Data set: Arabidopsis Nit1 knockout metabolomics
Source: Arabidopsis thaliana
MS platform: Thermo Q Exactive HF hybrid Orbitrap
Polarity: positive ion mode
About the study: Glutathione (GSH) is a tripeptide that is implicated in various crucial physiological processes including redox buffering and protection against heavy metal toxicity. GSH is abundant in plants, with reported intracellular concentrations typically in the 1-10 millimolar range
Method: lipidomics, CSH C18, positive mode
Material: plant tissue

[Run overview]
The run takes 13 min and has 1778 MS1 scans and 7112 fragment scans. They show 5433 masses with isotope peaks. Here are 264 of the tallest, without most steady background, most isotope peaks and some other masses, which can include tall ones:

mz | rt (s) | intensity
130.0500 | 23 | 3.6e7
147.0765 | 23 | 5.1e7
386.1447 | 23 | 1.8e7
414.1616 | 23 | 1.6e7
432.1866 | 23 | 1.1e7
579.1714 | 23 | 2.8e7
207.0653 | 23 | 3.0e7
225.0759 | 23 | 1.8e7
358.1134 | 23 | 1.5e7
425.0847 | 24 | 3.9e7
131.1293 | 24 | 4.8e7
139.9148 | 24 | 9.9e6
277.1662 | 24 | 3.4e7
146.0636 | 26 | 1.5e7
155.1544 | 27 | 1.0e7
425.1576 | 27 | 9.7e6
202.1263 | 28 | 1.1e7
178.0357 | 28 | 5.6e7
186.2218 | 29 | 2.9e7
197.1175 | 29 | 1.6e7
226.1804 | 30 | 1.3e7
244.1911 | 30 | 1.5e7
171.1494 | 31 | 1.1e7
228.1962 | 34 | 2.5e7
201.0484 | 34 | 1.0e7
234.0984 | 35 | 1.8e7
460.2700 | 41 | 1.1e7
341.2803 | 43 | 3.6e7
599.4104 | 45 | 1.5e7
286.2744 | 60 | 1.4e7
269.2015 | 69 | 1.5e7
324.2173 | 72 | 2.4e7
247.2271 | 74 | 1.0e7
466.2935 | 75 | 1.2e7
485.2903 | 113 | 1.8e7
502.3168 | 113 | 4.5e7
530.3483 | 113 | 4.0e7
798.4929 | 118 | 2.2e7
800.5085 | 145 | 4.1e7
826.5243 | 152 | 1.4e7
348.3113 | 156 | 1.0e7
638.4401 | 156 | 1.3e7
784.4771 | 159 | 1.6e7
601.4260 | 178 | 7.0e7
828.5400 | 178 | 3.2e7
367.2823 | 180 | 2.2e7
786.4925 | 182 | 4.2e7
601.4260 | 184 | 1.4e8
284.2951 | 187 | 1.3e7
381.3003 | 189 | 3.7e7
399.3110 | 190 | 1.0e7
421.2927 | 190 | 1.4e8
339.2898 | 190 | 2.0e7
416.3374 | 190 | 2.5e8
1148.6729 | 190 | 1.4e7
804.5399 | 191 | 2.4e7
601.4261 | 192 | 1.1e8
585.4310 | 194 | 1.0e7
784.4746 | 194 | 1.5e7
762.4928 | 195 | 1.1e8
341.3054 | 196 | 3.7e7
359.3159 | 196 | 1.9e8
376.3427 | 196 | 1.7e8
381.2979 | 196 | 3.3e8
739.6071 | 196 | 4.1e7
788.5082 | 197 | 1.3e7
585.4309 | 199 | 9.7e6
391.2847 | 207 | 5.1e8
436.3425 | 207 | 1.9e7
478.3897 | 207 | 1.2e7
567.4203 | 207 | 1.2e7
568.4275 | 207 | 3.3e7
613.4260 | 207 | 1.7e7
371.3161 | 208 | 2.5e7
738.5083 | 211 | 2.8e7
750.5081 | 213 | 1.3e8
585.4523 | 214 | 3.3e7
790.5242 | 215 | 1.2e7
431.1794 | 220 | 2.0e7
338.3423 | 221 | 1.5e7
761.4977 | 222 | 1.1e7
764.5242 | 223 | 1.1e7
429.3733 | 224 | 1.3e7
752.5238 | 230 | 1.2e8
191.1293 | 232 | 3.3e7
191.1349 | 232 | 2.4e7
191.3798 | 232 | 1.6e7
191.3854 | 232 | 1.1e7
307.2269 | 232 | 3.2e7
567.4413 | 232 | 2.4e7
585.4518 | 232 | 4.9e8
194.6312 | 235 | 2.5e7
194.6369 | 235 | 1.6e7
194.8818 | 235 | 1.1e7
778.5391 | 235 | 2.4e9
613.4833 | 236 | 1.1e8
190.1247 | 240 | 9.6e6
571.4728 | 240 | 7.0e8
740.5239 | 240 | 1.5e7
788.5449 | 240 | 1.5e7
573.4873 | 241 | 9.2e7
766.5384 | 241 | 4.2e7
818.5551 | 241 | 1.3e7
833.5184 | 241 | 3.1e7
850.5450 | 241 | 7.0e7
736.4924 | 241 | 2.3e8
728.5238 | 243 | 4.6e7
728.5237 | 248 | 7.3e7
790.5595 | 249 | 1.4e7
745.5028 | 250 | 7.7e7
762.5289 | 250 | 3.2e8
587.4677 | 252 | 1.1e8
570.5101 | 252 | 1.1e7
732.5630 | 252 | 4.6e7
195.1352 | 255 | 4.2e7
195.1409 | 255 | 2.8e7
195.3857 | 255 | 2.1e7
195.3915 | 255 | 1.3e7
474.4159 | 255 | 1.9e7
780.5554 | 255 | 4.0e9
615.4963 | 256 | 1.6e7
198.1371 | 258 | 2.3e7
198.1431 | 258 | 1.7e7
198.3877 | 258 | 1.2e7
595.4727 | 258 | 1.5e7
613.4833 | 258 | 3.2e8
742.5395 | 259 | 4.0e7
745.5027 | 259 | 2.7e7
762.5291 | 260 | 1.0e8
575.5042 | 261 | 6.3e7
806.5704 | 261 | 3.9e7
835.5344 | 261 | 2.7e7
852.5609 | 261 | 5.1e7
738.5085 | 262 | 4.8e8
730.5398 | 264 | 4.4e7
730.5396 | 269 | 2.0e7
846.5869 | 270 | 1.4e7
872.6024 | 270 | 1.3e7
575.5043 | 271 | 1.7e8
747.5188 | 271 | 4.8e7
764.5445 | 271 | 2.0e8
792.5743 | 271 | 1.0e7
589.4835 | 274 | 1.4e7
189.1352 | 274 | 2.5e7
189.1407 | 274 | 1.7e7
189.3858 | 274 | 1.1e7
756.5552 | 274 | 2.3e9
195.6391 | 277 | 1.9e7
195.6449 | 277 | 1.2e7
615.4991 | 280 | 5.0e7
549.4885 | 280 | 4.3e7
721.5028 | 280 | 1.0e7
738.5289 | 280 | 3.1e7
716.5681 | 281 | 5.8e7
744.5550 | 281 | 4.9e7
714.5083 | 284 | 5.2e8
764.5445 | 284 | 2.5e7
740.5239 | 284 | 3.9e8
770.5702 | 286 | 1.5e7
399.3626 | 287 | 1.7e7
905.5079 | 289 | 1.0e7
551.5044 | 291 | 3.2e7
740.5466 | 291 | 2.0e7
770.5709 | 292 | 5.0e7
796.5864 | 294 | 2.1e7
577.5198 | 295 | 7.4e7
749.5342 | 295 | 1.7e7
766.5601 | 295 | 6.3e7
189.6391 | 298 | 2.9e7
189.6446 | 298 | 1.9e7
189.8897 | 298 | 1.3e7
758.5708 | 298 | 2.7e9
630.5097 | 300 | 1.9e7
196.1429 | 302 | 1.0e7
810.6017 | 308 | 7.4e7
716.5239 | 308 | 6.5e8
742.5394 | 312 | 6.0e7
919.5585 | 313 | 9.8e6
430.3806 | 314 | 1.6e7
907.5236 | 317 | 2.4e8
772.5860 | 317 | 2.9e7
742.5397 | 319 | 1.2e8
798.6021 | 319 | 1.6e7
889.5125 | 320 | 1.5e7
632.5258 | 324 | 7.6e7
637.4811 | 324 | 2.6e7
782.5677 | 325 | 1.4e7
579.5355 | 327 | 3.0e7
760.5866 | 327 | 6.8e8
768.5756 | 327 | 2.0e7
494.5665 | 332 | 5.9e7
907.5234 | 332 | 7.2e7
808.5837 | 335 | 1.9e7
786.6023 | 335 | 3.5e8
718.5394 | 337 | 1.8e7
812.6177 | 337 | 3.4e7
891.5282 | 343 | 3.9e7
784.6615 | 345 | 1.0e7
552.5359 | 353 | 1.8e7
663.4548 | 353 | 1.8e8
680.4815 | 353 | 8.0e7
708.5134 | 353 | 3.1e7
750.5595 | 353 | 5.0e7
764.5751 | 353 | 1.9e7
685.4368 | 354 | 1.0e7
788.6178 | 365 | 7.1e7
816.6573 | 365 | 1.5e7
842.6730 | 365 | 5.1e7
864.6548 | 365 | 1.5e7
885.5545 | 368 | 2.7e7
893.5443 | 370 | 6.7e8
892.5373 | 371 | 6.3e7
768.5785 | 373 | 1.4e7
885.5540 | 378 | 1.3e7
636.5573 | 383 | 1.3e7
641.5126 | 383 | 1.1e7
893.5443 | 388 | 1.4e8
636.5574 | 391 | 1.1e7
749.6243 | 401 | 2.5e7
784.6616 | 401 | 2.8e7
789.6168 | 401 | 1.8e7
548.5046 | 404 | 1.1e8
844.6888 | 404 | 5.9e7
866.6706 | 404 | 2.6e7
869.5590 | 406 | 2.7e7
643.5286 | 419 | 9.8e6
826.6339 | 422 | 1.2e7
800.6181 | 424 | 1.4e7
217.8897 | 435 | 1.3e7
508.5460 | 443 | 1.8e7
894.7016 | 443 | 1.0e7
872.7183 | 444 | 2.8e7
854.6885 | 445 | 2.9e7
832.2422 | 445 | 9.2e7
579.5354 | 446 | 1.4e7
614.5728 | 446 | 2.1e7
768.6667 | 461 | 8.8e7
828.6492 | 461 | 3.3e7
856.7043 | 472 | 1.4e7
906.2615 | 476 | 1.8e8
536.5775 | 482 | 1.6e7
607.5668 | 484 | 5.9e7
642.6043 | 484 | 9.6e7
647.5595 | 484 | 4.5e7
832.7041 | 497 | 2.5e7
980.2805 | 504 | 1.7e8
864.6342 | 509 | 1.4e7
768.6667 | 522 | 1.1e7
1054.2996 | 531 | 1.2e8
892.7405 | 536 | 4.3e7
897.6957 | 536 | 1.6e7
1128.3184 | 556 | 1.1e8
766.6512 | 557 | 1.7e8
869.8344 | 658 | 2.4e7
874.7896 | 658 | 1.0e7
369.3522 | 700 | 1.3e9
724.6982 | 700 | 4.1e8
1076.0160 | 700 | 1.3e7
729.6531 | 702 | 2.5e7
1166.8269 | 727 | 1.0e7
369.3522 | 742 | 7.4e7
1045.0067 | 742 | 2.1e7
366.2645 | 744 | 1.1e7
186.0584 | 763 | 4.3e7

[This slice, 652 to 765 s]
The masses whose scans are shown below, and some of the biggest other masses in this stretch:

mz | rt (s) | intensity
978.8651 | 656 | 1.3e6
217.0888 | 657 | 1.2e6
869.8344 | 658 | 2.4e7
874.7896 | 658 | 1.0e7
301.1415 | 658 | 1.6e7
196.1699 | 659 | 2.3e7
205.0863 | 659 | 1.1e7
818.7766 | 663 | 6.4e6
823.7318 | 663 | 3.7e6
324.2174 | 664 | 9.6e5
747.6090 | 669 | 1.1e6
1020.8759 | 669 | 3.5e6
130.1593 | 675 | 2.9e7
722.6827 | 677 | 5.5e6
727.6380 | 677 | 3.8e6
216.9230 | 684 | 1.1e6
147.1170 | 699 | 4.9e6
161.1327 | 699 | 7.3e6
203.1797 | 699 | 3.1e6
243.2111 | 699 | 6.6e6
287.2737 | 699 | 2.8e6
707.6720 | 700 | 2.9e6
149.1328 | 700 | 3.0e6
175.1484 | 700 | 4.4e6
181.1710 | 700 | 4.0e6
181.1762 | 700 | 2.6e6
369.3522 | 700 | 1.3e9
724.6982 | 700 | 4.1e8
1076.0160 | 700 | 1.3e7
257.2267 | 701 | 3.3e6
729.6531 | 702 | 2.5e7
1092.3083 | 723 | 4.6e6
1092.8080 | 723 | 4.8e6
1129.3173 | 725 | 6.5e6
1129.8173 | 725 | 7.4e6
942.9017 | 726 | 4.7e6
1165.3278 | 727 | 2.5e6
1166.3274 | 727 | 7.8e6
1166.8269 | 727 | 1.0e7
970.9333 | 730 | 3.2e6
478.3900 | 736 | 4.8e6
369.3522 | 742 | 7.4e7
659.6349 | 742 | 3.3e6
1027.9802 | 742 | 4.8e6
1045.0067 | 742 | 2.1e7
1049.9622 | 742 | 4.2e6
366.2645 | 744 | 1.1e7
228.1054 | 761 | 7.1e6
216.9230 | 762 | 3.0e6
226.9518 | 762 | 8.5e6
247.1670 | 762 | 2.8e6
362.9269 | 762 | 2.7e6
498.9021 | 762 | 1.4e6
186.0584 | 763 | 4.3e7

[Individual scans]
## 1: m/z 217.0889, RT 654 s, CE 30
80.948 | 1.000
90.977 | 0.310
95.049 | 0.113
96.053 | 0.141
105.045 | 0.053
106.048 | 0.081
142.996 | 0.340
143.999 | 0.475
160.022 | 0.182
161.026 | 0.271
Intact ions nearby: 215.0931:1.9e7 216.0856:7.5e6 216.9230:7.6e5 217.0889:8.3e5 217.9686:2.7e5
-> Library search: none. No formula scored well. Mass differences fit C4H8 to 161.026. Fragments with one fitting formula: 95.049 C6H7O+.

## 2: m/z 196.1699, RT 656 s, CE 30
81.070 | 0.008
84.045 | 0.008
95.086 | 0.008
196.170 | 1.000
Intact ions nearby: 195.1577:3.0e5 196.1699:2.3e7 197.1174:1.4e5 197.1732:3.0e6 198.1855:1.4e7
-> Composition C12H22NO+; not identified further.

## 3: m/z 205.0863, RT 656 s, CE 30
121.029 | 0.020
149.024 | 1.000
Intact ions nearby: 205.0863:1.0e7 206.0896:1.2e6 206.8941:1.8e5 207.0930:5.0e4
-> Composition C12H13O3+; not identified further.

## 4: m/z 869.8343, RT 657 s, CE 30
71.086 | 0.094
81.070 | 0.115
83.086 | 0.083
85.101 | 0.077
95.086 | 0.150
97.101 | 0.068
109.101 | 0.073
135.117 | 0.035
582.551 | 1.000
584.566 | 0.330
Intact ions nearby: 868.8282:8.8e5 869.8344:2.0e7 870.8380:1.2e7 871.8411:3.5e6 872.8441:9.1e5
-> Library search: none. No formula scored well. Fragments with one fitting formula: 95.086 C7H11+, 85.101 C6H13+, 83.086 C6H11+, 81.070 C6H9+, 71.086 C5H11+.

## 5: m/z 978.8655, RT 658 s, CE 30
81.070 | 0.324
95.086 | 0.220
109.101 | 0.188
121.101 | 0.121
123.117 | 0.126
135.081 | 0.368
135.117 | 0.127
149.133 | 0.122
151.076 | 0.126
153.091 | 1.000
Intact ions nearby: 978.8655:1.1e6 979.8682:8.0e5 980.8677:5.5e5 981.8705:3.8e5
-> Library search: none. No formula scored well. Fragments with one fitting formula: 153.091 C9H13O2+, 135.081 C9H11O+, 109.101 C8H13+, 95.086 C7H11+, 81.070 C6H9+.

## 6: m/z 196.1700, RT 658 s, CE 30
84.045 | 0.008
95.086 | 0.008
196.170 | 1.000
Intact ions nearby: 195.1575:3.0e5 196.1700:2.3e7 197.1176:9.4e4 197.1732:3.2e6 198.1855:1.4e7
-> Composition C12H22NO+; not identified further.

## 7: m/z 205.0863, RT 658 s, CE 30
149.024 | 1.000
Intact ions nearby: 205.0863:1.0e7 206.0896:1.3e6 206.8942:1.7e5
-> Composition C12H13O3+; not identified further.

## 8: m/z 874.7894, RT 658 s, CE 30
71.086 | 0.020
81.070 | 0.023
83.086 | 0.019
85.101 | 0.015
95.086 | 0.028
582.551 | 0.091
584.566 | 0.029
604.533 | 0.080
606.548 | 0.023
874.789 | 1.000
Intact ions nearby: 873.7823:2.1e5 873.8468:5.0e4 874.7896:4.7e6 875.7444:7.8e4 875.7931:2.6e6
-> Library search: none. No formula scored well. Fragments with one fitting formula: 95.086 C7H11+, 85.101 C6H13+, 83.086 C6H11+, 81.070 C6H9+, 71.086 C5H11+.

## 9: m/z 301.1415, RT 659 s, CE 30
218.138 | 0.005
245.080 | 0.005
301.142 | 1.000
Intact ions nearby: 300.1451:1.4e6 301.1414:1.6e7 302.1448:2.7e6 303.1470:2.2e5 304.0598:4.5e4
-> Composition C16H22NaO4+; not identified further.
Chance of each structure for C16H22O4 [M+Na]+:
- Dibutyl phthalate, CCCCOC(=O)c1ccccc1C(=O)OCCCC, p=14%
- none of these, p=86%

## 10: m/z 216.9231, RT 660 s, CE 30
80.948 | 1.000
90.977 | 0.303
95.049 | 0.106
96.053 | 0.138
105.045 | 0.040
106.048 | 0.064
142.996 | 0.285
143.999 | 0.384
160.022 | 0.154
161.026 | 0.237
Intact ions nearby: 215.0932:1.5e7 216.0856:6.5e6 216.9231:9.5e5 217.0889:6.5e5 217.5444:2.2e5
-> Probably not a sample metabolite as such: salt cluster ion, C2O2ClF3Na3+.

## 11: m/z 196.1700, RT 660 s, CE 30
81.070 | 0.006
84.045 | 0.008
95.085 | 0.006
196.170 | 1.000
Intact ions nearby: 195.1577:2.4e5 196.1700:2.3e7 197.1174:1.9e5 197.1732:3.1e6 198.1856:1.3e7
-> Composition C12H22NO+; not identified further.

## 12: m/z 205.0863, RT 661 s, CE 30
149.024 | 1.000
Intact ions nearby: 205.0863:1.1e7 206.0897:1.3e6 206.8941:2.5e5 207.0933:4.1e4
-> Composition C12H13O3+; not identified further.

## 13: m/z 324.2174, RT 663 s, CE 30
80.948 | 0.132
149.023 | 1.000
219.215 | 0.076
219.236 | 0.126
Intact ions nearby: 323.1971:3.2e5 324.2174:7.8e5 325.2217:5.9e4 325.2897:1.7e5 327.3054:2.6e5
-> Composition C18H30NO4+; not identified further.

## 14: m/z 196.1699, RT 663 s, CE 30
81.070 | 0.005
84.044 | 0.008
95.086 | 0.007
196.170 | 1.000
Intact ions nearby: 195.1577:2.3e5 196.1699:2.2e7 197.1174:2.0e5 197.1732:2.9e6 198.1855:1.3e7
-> Composition C12H22NO+; not identified further.

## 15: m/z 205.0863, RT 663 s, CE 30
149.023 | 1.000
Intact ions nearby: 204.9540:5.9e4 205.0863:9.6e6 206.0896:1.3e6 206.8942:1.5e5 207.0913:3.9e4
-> Composition C12H13O3+; not identified further.

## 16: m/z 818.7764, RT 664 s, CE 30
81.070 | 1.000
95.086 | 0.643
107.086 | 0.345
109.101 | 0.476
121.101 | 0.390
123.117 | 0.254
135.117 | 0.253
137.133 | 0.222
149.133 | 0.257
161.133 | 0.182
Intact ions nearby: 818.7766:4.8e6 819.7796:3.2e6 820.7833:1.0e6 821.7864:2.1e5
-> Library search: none. No formula scored well. Fragments with one fitting formula: 121.101 C9H13+, 109.101 C8H13+, 107.086 C8H11+, 95.086 C7H11+, 81.070 C6H9+.

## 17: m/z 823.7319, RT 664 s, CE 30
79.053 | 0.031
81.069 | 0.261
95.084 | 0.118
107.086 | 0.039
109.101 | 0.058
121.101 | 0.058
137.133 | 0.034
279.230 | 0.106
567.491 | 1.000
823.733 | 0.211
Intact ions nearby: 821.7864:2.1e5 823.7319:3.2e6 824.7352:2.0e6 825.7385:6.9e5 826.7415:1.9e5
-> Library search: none. No formula scored well. Fragments with one fitting formula: 121.101 C9H13+, 109.101 C8H13+.

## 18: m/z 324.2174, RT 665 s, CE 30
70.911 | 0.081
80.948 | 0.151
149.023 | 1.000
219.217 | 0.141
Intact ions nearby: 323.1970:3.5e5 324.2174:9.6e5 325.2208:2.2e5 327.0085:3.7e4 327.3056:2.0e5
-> Composition C18H30NO4+; not identified further.
Chance of each structure for C18H26O4 [M+NH4]+:
- Dipentyl phthalate, CCCCCOC(=O)c1ccccc1C(=O)OCCCCC, p=10%
- none of these, p=90%

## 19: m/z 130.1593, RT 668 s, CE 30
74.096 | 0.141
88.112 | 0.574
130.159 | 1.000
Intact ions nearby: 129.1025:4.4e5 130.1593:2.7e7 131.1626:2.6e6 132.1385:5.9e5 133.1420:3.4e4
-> Composition C8H20N+; not identified further. Likely class: Organonitrogen compounds.

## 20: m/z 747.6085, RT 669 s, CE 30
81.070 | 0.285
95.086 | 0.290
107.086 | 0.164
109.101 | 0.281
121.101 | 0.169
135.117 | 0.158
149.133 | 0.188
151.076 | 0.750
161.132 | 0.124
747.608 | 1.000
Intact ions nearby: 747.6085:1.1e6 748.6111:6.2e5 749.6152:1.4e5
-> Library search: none. Ranked ion formulas (unconfirmed): C53H79O2+ 0.83. Top candidate: [M+H]+ of C53H78O2. Fragments with one fitting formula: 151.076 C9H11O2+, 149.133 C11H17+, 109.101 C8H13+, 95.086 C7H11+, 81.070 C6H9+.

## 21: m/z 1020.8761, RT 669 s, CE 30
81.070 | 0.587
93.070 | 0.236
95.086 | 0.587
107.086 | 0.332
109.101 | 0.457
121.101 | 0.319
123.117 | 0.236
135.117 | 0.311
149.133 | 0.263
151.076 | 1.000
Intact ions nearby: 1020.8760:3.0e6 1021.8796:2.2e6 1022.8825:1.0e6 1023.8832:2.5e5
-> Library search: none. No formula scored well. Fragments with one fitting formula: 151.076 C9H11O2+, 109.101 C8H13+, 107.086 C8H11+, 95.086 C7H11+, 81.070 C6H9+.

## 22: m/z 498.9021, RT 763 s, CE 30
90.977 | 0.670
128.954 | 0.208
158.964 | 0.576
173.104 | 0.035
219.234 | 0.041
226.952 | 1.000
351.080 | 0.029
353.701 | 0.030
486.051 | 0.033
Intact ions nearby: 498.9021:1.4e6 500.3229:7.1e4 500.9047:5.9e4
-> Reads as salt cluster ion.

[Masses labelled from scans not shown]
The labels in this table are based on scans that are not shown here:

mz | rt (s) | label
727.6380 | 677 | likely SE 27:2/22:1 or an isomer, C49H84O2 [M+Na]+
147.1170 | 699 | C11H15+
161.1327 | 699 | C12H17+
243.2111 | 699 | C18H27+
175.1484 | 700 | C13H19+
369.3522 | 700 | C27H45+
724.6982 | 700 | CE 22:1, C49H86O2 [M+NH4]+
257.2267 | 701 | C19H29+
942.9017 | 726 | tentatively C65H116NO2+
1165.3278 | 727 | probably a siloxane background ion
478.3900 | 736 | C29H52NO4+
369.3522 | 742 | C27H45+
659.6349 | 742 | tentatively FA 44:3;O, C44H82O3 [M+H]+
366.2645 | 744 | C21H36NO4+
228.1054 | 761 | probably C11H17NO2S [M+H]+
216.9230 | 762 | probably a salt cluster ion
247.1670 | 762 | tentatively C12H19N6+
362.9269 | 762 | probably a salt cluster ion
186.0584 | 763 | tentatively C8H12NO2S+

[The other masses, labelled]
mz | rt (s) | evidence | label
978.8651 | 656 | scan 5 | no label
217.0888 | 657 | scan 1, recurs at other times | no label (perhaps background, or a peak's tail)
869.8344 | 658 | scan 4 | no label
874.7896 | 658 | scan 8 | no label
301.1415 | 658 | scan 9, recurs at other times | C16H22NaO4+ (perhaps background, or a peak's tail)
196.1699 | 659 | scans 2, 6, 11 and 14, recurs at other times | C12H22NO+ (perhaps background, or a peak's tail)
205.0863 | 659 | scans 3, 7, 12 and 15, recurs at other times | C12H13O3+ (perhaps background, or a peak's tail)
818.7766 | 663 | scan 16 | no label
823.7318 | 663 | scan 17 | no label
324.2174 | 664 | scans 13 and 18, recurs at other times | C18H30NO4+ (perhaps background, or a peak's tail)
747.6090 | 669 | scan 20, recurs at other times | no label (perhaps background, or a peak's tail)
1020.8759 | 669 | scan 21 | no label
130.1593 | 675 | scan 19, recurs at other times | C8H20N+ (perhaps background, or a peak's tail)
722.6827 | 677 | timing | probably [M+NH4]+ of the molecule that gives 727.6380 (likely SE 27:2/22:1 or an isomer)
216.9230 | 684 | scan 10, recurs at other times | probably a salt cluster ion (perhaps background, or a peak's tail)
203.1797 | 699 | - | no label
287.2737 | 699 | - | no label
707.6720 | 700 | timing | probably [M+H]+ of the molecule that gives 724.6982 (CE 22:1)
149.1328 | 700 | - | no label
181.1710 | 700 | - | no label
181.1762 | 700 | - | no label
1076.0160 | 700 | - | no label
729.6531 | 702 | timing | probably [M+Na]+ of the molecule that gives 724.6982 (CE 22:1)
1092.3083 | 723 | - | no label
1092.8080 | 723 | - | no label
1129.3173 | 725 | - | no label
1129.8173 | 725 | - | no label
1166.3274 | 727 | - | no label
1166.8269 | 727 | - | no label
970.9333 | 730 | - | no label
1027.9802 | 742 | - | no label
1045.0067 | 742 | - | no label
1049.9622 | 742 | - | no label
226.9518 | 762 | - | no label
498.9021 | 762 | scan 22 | probably a salt cluster ion

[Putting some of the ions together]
- At 677 s, 2 masses probably come from one molecule, likely SE 27:2/22:1 or an isomer (C49H84O2): 727.6380 [M+Na]+ and 722.6827 [M+NH4]+.
- At 700 s, 3 masses probably come from one molecule, CE 22:1 (C49H86O2): 724.6982 [M+NH4]+, 707.6720 [M+H]+ and 729.6531 [M+Na]+.